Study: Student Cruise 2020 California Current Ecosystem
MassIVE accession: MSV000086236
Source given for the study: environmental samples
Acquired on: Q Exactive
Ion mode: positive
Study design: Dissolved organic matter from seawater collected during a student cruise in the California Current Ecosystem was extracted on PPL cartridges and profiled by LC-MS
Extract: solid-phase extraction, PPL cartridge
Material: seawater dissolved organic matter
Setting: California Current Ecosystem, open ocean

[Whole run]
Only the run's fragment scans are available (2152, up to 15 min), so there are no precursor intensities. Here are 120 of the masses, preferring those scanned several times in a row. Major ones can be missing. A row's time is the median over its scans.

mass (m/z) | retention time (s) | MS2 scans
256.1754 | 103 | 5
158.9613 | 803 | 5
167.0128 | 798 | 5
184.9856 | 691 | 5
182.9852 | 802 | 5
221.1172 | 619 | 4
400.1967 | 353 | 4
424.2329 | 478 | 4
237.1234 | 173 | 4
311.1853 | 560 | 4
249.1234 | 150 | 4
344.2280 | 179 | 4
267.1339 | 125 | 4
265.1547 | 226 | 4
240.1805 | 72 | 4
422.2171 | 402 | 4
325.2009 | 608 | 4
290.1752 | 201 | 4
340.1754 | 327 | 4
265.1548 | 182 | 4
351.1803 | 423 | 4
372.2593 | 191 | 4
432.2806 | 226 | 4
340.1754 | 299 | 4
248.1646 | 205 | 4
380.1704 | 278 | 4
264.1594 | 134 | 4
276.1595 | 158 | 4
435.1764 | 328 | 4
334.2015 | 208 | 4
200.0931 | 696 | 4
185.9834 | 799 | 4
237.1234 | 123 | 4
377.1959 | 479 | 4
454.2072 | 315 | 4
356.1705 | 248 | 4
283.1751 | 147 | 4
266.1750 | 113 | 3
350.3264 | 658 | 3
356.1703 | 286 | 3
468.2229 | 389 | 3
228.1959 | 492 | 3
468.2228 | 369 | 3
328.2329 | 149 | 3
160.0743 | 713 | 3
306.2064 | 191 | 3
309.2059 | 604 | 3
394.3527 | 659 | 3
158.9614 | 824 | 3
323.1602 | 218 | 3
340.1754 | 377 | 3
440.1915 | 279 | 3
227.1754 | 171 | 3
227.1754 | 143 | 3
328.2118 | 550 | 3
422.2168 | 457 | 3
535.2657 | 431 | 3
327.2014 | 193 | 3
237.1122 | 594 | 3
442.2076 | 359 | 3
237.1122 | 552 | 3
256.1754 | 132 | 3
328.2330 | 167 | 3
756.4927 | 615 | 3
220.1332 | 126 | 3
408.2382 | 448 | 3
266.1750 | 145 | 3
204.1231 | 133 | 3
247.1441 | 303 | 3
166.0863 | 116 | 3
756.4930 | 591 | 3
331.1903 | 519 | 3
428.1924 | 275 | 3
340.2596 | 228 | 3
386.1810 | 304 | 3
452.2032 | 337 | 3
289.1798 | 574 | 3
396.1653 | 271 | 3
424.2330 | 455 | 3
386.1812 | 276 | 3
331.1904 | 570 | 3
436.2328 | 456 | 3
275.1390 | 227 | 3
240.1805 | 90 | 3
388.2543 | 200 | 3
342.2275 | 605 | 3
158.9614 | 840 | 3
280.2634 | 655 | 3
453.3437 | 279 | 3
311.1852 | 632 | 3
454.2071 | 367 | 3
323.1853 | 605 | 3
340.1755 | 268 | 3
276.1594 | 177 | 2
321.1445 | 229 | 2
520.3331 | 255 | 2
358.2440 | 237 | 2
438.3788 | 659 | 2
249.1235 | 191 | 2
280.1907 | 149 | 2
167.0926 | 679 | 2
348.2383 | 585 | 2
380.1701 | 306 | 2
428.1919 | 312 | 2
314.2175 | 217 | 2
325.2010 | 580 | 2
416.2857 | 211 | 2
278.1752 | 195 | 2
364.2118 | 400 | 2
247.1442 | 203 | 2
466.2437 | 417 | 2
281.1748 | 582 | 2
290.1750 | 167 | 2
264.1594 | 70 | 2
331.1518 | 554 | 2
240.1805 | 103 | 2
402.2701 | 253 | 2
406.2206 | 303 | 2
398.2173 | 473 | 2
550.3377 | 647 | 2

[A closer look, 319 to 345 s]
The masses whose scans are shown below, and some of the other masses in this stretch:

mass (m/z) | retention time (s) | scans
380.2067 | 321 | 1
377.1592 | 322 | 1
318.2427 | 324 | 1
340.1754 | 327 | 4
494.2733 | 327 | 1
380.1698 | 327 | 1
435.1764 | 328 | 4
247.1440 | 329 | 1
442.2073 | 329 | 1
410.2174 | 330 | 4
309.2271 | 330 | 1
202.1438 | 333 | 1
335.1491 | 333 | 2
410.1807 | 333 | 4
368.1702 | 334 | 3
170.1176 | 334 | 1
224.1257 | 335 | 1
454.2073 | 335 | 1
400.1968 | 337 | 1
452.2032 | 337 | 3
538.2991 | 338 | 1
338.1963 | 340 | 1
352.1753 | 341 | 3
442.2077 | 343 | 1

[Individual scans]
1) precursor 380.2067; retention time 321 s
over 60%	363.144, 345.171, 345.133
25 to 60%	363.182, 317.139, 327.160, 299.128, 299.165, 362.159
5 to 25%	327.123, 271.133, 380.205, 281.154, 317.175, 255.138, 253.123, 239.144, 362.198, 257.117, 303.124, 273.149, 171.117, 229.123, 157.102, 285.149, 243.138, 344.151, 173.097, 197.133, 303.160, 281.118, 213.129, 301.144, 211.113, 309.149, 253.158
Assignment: Ion C20H30NO6+, likely [M+NH4]+ of C20H26O6; structure open.
Annotated peaks:
380.205 C20H30NO6+ (precursor)
363.182 C20H27O6+ (NH3 lost)
362.198 C20H28NO5+ (H2O lost)
345.171 C20H25O5+ (H2O + NH3 lost)
327.160 C20H23O4+ (2 H2O + NH3 lost)
317.175 C19H25O4+ (CH5NO2 lost)
317.139 C18H21O5+
309.149 C20H21O3+
303.160 C18H23O4+ (C2H7NO2 lost)
303.124 C17H19O5+
301.144 C18H21O4+
299.165 C19H23O3+
299.128 C18H19O4+
285.149 C18H21O3+
281.154 C19H21O2+
281.118 C18H17O3+
273.149 C17H21O3+ (C3H9NO3 lost)
271.133 C17H19O3+
255.138 C17H19O2+
253.123 C17H17O2+
243.138 C16H19O2+ (C4H11NO4 lost)
239.144 C17H19O+
229.123 C15H17O2+ (C5H13NO4 lost)
197.133 C15H17+ (C5H13NO6 lost)
173.097 C12H13O+
171.117 C13H15+
157.102 C12H13+

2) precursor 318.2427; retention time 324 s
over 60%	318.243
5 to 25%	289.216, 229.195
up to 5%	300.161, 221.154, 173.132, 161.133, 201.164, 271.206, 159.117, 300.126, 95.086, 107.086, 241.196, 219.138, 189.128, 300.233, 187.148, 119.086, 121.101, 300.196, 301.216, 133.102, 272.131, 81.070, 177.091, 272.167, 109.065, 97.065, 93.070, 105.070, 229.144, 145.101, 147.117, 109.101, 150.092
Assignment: Ion C20H32NO2+, likely [M+H]+ of C20H31NO2; structure open.
Annotated peaks:
318.243 C20H32NO2+ (precursor)
300.233 C20H30NO+ (H2O lost)
289.216 C19H29O2+ (CH3N lost)
271.206 C19H27O+ (CH5NO lost)
241.196 C18H25+ (C2H7NO2 lost)
221.154 C14H21O2+ (C6H11N lost)
201.164 C15H21+ (C5H11NO2 lost)
189.128 C13H17O+ (C7H15NO lost)
187.148 C14H19+ (C6H13NO2 lost)
177.091 C11H13O2+ (C9H19N lost)
173.132 C13H17+ (C7H15NO2 lost)
161.133 C12H17+ (C8H15NO2 lost)
159.117 C12H15+ (C8H17NO2 lost)
150.092 C9H12NO+ (C11H20O lost)
147.117 C11H15+ (C9H17NO2 lost)
145.101 C11H13+ (C9H19NO2 lost)
133.102 C10H13+ (C10H19NO2 lost)
121.101 C9H13+ (C11H19NO2 lost)
119.086 C9H11+ (C11H21NO2 lost)
109.101 C8H13+
109.065 C7H9O+
107.086 C8H11+
105.070 C8H9+
97.065 C6H9O+
95.086 C7H11+
93.070 C7H9+
81.070 C6H9+

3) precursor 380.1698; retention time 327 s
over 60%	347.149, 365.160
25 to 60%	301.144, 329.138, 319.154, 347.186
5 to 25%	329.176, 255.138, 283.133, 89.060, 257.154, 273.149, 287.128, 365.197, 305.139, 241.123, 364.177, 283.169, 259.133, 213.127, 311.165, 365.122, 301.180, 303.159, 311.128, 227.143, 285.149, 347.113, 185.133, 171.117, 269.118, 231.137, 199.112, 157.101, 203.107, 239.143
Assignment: Ion formula C19H26NO7+; adduct and structure open. This scan alone may not settle the call.

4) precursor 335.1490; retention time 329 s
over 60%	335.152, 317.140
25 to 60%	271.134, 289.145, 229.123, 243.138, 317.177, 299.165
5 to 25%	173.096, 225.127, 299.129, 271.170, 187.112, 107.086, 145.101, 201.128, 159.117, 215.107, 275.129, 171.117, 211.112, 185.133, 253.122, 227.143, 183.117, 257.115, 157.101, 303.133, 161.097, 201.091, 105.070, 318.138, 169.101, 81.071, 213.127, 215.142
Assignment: Ion formula C18H23O6+; adduct and structure open.
Annotated peaks:
335.152 C18H23O6+ (precursor)
317.140 C18H21O5+ (H2O lost)
299.129 C18H19O4+ (2 H2O lost)
289.145 C17H21O4+ (CH2O2 lost)
275.129 C16H19O4+ (C2H4O2 lost)
271.134 C17H19O3+ (CH2O2 + H2O lost)
229.123 C15H17O2+ (C3H6O4 lost)
227.143 C16H19O+ (C2H4O5 lost)
225.127 C16H17O+ (C2H6O5 lost)
215.107 C14H15O2+ (C4H8O4 lost)
211.112 C15H15O+ (C3H8O5 lost)
201.128 C14H17O+ (C4H6O5 lost)
201.091 C13H13O2+ (C5H10O4 lost)
187.112 C13H15O+ (C5H8O5 lost)
185.133 C14H17+ (C4H6O6 lost)
183.117 C14H15+ (C4H8O6 lost)
173.096 C12H13O+ (C6H10O5 lost)
171.117 C13H15+ (C5H8O6 lost)
169.101 C13H13+ (C5H10O6 lost)
161.097 C11H13O+ (C7H10O5 lost)
159.117 C12H15+ (C6H8O6 lost)
157.101 C12H13+ (C6H10O6 lost)
145.101 C11H13+ (C7H10O6 lost)
107.086 C8H11+
105.070 C8H9+
81.071 C6H9+

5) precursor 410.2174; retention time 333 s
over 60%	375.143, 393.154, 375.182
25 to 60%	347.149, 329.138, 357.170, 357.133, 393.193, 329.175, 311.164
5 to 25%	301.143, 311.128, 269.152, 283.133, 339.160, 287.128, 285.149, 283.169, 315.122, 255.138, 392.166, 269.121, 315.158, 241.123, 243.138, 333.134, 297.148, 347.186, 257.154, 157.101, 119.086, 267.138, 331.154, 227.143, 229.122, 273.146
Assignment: Ion C21H32NO7+, likely [M+NH4]+ of C21H28O7; structure open.

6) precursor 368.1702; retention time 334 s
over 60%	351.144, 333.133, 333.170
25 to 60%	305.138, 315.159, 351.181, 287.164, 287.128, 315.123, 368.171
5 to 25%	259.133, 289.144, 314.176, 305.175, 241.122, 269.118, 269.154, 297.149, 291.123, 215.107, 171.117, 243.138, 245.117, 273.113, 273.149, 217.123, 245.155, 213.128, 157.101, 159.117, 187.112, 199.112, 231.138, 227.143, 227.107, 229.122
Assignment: Ion C18H26NO7+, likely [M+NH4]+ of C18H22O7; structure open.
Annotated peaks:
368.171 C18H26NO7+ (precursor)
333.133 C18H21O6+ (H2O + NH3 lost)
315.123 C18H19O5+ (2 H2O + NH3 lost)
305.138 C17H21O5+ (CH5NO2 lost)
291.123 C16H19O5+ (C2H7NO2 lost)
289.144 C17H21O4+ (CH5NO3 lost)
287.128 C17H19O4+
273.149 C17H21O3+ (CH5NO4 lost)
273.113 C16H17O4+
269.118 C17H17O3+
259.133 C16H19O3+ (C2H7NO4 lost)
245.155 C16H21O2+ (C2H5NO5 lost)
243.138 C16H19O2+ (C2H7NO5 lost)
231.138 C15H19O2+ (C3H7NO5 lost)
229.122 C15H17O2+ (C3H9NO5 lost)
227.107 C15H15O2+
217.123 C14H17O2+ (C4H9NO5 lost)
215.107 C14H15O2+ (C4H11NO5 lost)
213.128 C15H17O+ (C3H9NO6 lost)
199.112 C14H15O+ (C4H11NO6 lost)
187.112 C13H15O+ (C5H11NO6 lost)
171.117 C13H15+ (C5H11NO7 lost)
159.117 C12H15+
157.101 C12H13+

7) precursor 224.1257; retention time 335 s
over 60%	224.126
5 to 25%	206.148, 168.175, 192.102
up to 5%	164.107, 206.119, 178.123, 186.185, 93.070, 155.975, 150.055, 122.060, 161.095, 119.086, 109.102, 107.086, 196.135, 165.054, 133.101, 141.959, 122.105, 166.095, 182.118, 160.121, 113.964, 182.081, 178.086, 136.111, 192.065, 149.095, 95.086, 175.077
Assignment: Ion formula C10H19NNaO3+; adduct and structure open. Another ion of the same compound would help confirm this.

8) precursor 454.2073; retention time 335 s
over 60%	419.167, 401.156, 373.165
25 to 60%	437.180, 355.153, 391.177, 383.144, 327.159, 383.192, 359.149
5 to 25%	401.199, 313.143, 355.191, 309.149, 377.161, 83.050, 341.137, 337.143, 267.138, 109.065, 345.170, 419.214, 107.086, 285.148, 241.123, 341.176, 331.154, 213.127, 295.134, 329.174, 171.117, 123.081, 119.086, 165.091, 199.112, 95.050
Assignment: Ion C22H32NO9+, likely [M+NH4]+ of C22H28O9; structure open.

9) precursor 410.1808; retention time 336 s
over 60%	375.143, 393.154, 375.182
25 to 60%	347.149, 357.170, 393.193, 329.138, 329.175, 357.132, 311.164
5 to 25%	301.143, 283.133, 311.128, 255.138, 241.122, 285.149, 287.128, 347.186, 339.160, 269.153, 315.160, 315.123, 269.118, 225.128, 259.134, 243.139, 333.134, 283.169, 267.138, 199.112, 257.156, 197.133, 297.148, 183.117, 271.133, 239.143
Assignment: Ion C20H28NO8+, likely [M+NH4]+ of C20H24O8; structure open.

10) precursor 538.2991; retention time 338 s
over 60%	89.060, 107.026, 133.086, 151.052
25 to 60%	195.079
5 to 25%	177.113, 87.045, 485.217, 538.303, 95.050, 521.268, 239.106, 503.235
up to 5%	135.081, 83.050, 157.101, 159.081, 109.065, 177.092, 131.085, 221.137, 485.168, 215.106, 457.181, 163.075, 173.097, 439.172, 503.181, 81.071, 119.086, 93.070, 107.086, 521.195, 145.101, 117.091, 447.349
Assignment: Ion C22H49ClNO11+, likely [M+NH4]+ of C22H45ClO11; structure open.
Ranked candidates for C22H45ClO11 [M+NH4]+:
OCCOCCOCCOCCOCCOCCOCCOCCOCCOCCOCCCl 46%
other 54%
Annotated peaks:
538.303 C22H49ClNO11+ (precursor)
239.106 C10H20ClO4+
195.079 C8H16ClO3+
177.113 C8H17O4+
177.092 C11H13O2+
159.081 C11H11O+
157.101 C12H13+
151.052 C6H12ClO2+
135.081 C9H11O+
133.086 C6H13O3+
131.085 C10H11+
109.065 C7H9O+
107.026 C4H8ClO+
95.050 C6H7O+
89.060 C4H9O2+
87.045 C4H7O2+
83.050 C5H7O+

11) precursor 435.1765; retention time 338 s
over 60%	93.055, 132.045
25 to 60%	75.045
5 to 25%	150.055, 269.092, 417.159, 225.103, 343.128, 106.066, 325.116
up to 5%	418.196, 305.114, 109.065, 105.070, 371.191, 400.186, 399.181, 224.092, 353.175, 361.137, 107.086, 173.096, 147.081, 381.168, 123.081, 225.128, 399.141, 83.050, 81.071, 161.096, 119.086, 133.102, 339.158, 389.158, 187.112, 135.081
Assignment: Ion C21H27N2O8+, likely [M+H]+ of C21H26N2O8; structure open. Class: Benzene and substituted derivatives.
Ranked candidates for C21H26N2O8 [M+H]+:
O=C(Nc1ccc(Cc2ccc(NC(=O)OCC(O)CO)cc2)cc1)OCC(O)CO (in silico) 20%
O=C(Nc1ccc(Cc2ccc(NC(=O)OC(CO)CO)cc2)cc1)OC(CO)CO 3%
other 77%
Annotated peaks:
269.092 C15H13N2O3+ (C6H14O5 lost)
225.103 C14H13N2O+
150.055 C8H8NO2+
132.045 C8H6NO+
106.066 C7H8N+
93.055 C3H9O3+
75.045 C3H7O2+

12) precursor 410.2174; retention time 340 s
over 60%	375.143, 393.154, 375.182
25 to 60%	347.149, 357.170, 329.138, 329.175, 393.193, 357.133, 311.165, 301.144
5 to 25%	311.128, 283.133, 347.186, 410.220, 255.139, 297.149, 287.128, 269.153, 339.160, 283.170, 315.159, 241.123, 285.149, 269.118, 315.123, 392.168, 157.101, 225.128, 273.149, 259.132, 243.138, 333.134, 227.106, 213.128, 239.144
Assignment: Ion C21H32NO7+, likely [M+NH4]+ of C21H28O7; structure open.
Annotated peaks:
410.220 C21H32NO7+ (precursor)
393.193 C21H29O7+ (NH3 lost)
375.182 C21H27O6+ (H2O + NH3 lost)
357.170 C21H25O5+ (2 H2O + NH3 lost)
347.186 C20H27O5+ (CH5NO2 lost)
347.149 C19H23O6+
339.160 C21H23O4+
333.134 C18H21O6+
329.175 C20H25O4+
329.138 C19H21O5+
315.159 C19H23O4+
315.123 C18H19O5+
311.165 C20H23O3+
311.128 C19H19O4+
301.144 C18H21O4+
297.149 C19H21O3+
285.149 C18H21O3+
283.170 C19H23O2+
283.133 C18H19O3+
273.149 C17H21O3+ (C4H11NO4 lost)
243.138 C16H19O2+ (C5H13NO5 lost)
225.128 C16H17O+
213.128 C15H17O+ (C6H15NO6 lost)
157.101 C12H13+

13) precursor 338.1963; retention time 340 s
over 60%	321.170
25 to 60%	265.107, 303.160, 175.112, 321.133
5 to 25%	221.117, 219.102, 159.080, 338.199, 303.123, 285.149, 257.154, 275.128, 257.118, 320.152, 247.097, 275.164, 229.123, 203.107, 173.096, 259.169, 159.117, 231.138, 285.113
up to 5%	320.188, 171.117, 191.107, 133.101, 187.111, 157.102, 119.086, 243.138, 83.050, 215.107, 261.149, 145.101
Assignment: Ion C18H28NO5+, likely [M+NH4]+ of C18H24O5; structure open.
Annotated peaks:
338.199 C18H28NO5+ (precursor)
321.170 C18H25O5+ (NH3 lost)
320.188 C18H26NO4+ (H2O lost)
303.160 C18H23O4+ (H2O + NH3 lost)
285.149 C18H21O3+ (2 H2O + NH3 lost)
275.164 C17H23O3+ (CH5NO2 lost)
275.128 C16H19O4+
257.154 C17H21O2+
257.118 C16H17O3+
231.138 C15H19O2+ (C3H9NO3 lost)
229.123 C15H17O2+
221.117 C13H17O3+ (C5H11NO2 lost)
219.102 C13H15O3+ (C5H13NO2 lost)
203.107 C13H15O2+ (C5H13NO3 lost)
191.107 C12H15O2+ (C6H13NO3 lost)
175.112 C12H15O+ (C6H13NO4 lost)
173.096 C12H13O+ (C6H15NO4 lost)
171.117 C13H15+ (C5H13NO5 lost)
159.117 C12H15+ (C6H13NO5 lost)
159.080 C11H11O+ (C7H17NO4 lost)

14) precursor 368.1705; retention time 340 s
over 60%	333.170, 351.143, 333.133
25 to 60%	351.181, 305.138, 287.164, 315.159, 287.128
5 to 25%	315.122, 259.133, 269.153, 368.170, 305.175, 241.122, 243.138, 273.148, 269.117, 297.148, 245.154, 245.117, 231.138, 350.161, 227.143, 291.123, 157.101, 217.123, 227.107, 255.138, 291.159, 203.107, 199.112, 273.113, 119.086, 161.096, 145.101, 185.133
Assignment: Ion C18H26NO7+, likely [M+NH4]+ of C18H22O7; structure open.

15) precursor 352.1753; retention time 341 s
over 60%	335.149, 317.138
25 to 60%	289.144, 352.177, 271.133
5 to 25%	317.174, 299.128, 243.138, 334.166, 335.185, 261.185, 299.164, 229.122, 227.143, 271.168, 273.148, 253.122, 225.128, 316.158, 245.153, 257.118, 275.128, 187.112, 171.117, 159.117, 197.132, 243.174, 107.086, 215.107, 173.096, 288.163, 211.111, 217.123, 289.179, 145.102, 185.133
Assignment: Ion C18H26NO6+, likely [M+NH4]+ of C18H22O6; structure open.

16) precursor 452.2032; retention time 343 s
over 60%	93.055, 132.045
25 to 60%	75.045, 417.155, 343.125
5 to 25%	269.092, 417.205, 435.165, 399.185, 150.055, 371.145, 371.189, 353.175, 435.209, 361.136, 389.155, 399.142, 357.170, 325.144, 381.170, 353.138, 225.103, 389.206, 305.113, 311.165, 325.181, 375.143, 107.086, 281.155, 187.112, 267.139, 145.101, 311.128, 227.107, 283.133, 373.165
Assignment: Ion C21H30N3O8+, likely [M+NH4]+ of C21H26N2O8; structure open. This scan alone may not settle the call.
Ranked candidates for C21H26N2O8 [M+NH4]+:
O=C(Nc1ccc(Cc2ccc(NC(=O)OCC(O)CO)cc2)cc1)OCC(O)CO (in silico) 15%
O=C(Nc1ccc(Cc2ccc(NC(=O)OC(CO)CO)cc2)cc1)OC(CO)CO 4%
other 81%
Annotated peaks:
371.145 C16H23N2O8+ (C5H7N lost)
353.175 C20H23N3O3+•
325.144 C20H21O4+
311.165 C20H23O3+ (CH7N3O5 lost)
311.128 C19H19O4+
283.133 C18H19O3+ (C3H11N3O5 lost)
281.155 C19H21O2+ (C2H9N3O6 lost)
267.139 C18H19O2+ (C3H11N3O6 lost)
227.107 C15H15O2+
225.103 C14H13N2O+
187.112 C13H15O+
150.055 C8H8NO2+
145.101 C11H13+
132.045 C8H6NO+
107.086 C8H11+
93.055 C3H9O3+
75.045 C3H7O2+

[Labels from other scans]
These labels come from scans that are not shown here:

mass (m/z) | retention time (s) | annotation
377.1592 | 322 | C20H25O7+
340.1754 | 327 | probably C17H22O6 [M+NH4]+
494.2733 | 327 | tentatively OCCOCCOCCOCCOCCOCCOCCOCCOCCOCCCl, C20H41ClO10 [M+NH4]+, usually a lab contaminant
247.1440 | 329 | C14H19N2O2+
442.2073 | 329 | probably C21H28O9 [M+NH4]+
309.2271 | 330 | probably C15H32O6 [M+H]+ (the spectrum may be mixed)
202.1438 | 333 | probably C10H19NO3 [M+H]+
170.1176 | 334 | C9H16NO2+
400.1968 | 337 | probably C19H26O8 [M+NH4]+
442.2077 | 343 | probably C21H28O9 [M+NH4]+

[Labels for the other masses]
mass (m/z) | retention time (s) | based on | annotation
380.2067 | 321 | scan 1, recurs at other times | probably C20H26O6 [M+NH4]+ (perhaps background, or a peak's tail)
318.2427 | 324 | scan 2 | probably C20H31NO2 [M+H]+
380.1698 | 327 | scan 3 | probably C19H26NO7+
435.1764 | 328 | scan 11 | probably C21H26N2O8 [M+H]+
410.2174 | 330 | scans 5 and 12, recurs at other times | probably C21H28O7 [M+NH4]+ (perhaps background, or a peak's tail)
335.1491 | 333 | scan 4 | C18H23O6+
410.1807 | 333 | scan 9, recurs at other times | probably C20H24O8 [M+NH4]+ (perhaps background, or a peak's tail)
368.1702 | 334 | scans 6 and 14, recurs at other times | probably C18H22O7 [M+NH4]+ (perhaps background, or a peak's tail)
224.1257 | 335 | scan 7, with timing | probably [M+Na]+ of the molecule that gives 202.1438 (C10H19NO3)
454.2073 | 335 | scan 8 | probably C22H28O9 [M+NH4]+
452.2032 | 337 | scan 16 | probably C21H26N2O8 [M+NH4]+
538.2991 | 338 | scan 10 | probably C22H45ClO11 [M+NH4]+, in a PEG-type series, so probably a contaminant
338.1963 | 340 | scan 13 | probably C18H24O5 [M+NH4]+
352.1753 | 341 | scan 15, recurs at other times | probably C18H22O6 [M+NH4]+ (perhaps background, or a peak's tail)

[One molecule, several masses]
- At 333 s, 2 masses probably come from one molecule, C10H19NO3: 202.1438 [M+H]+ and 224.1257 [M+Na]+.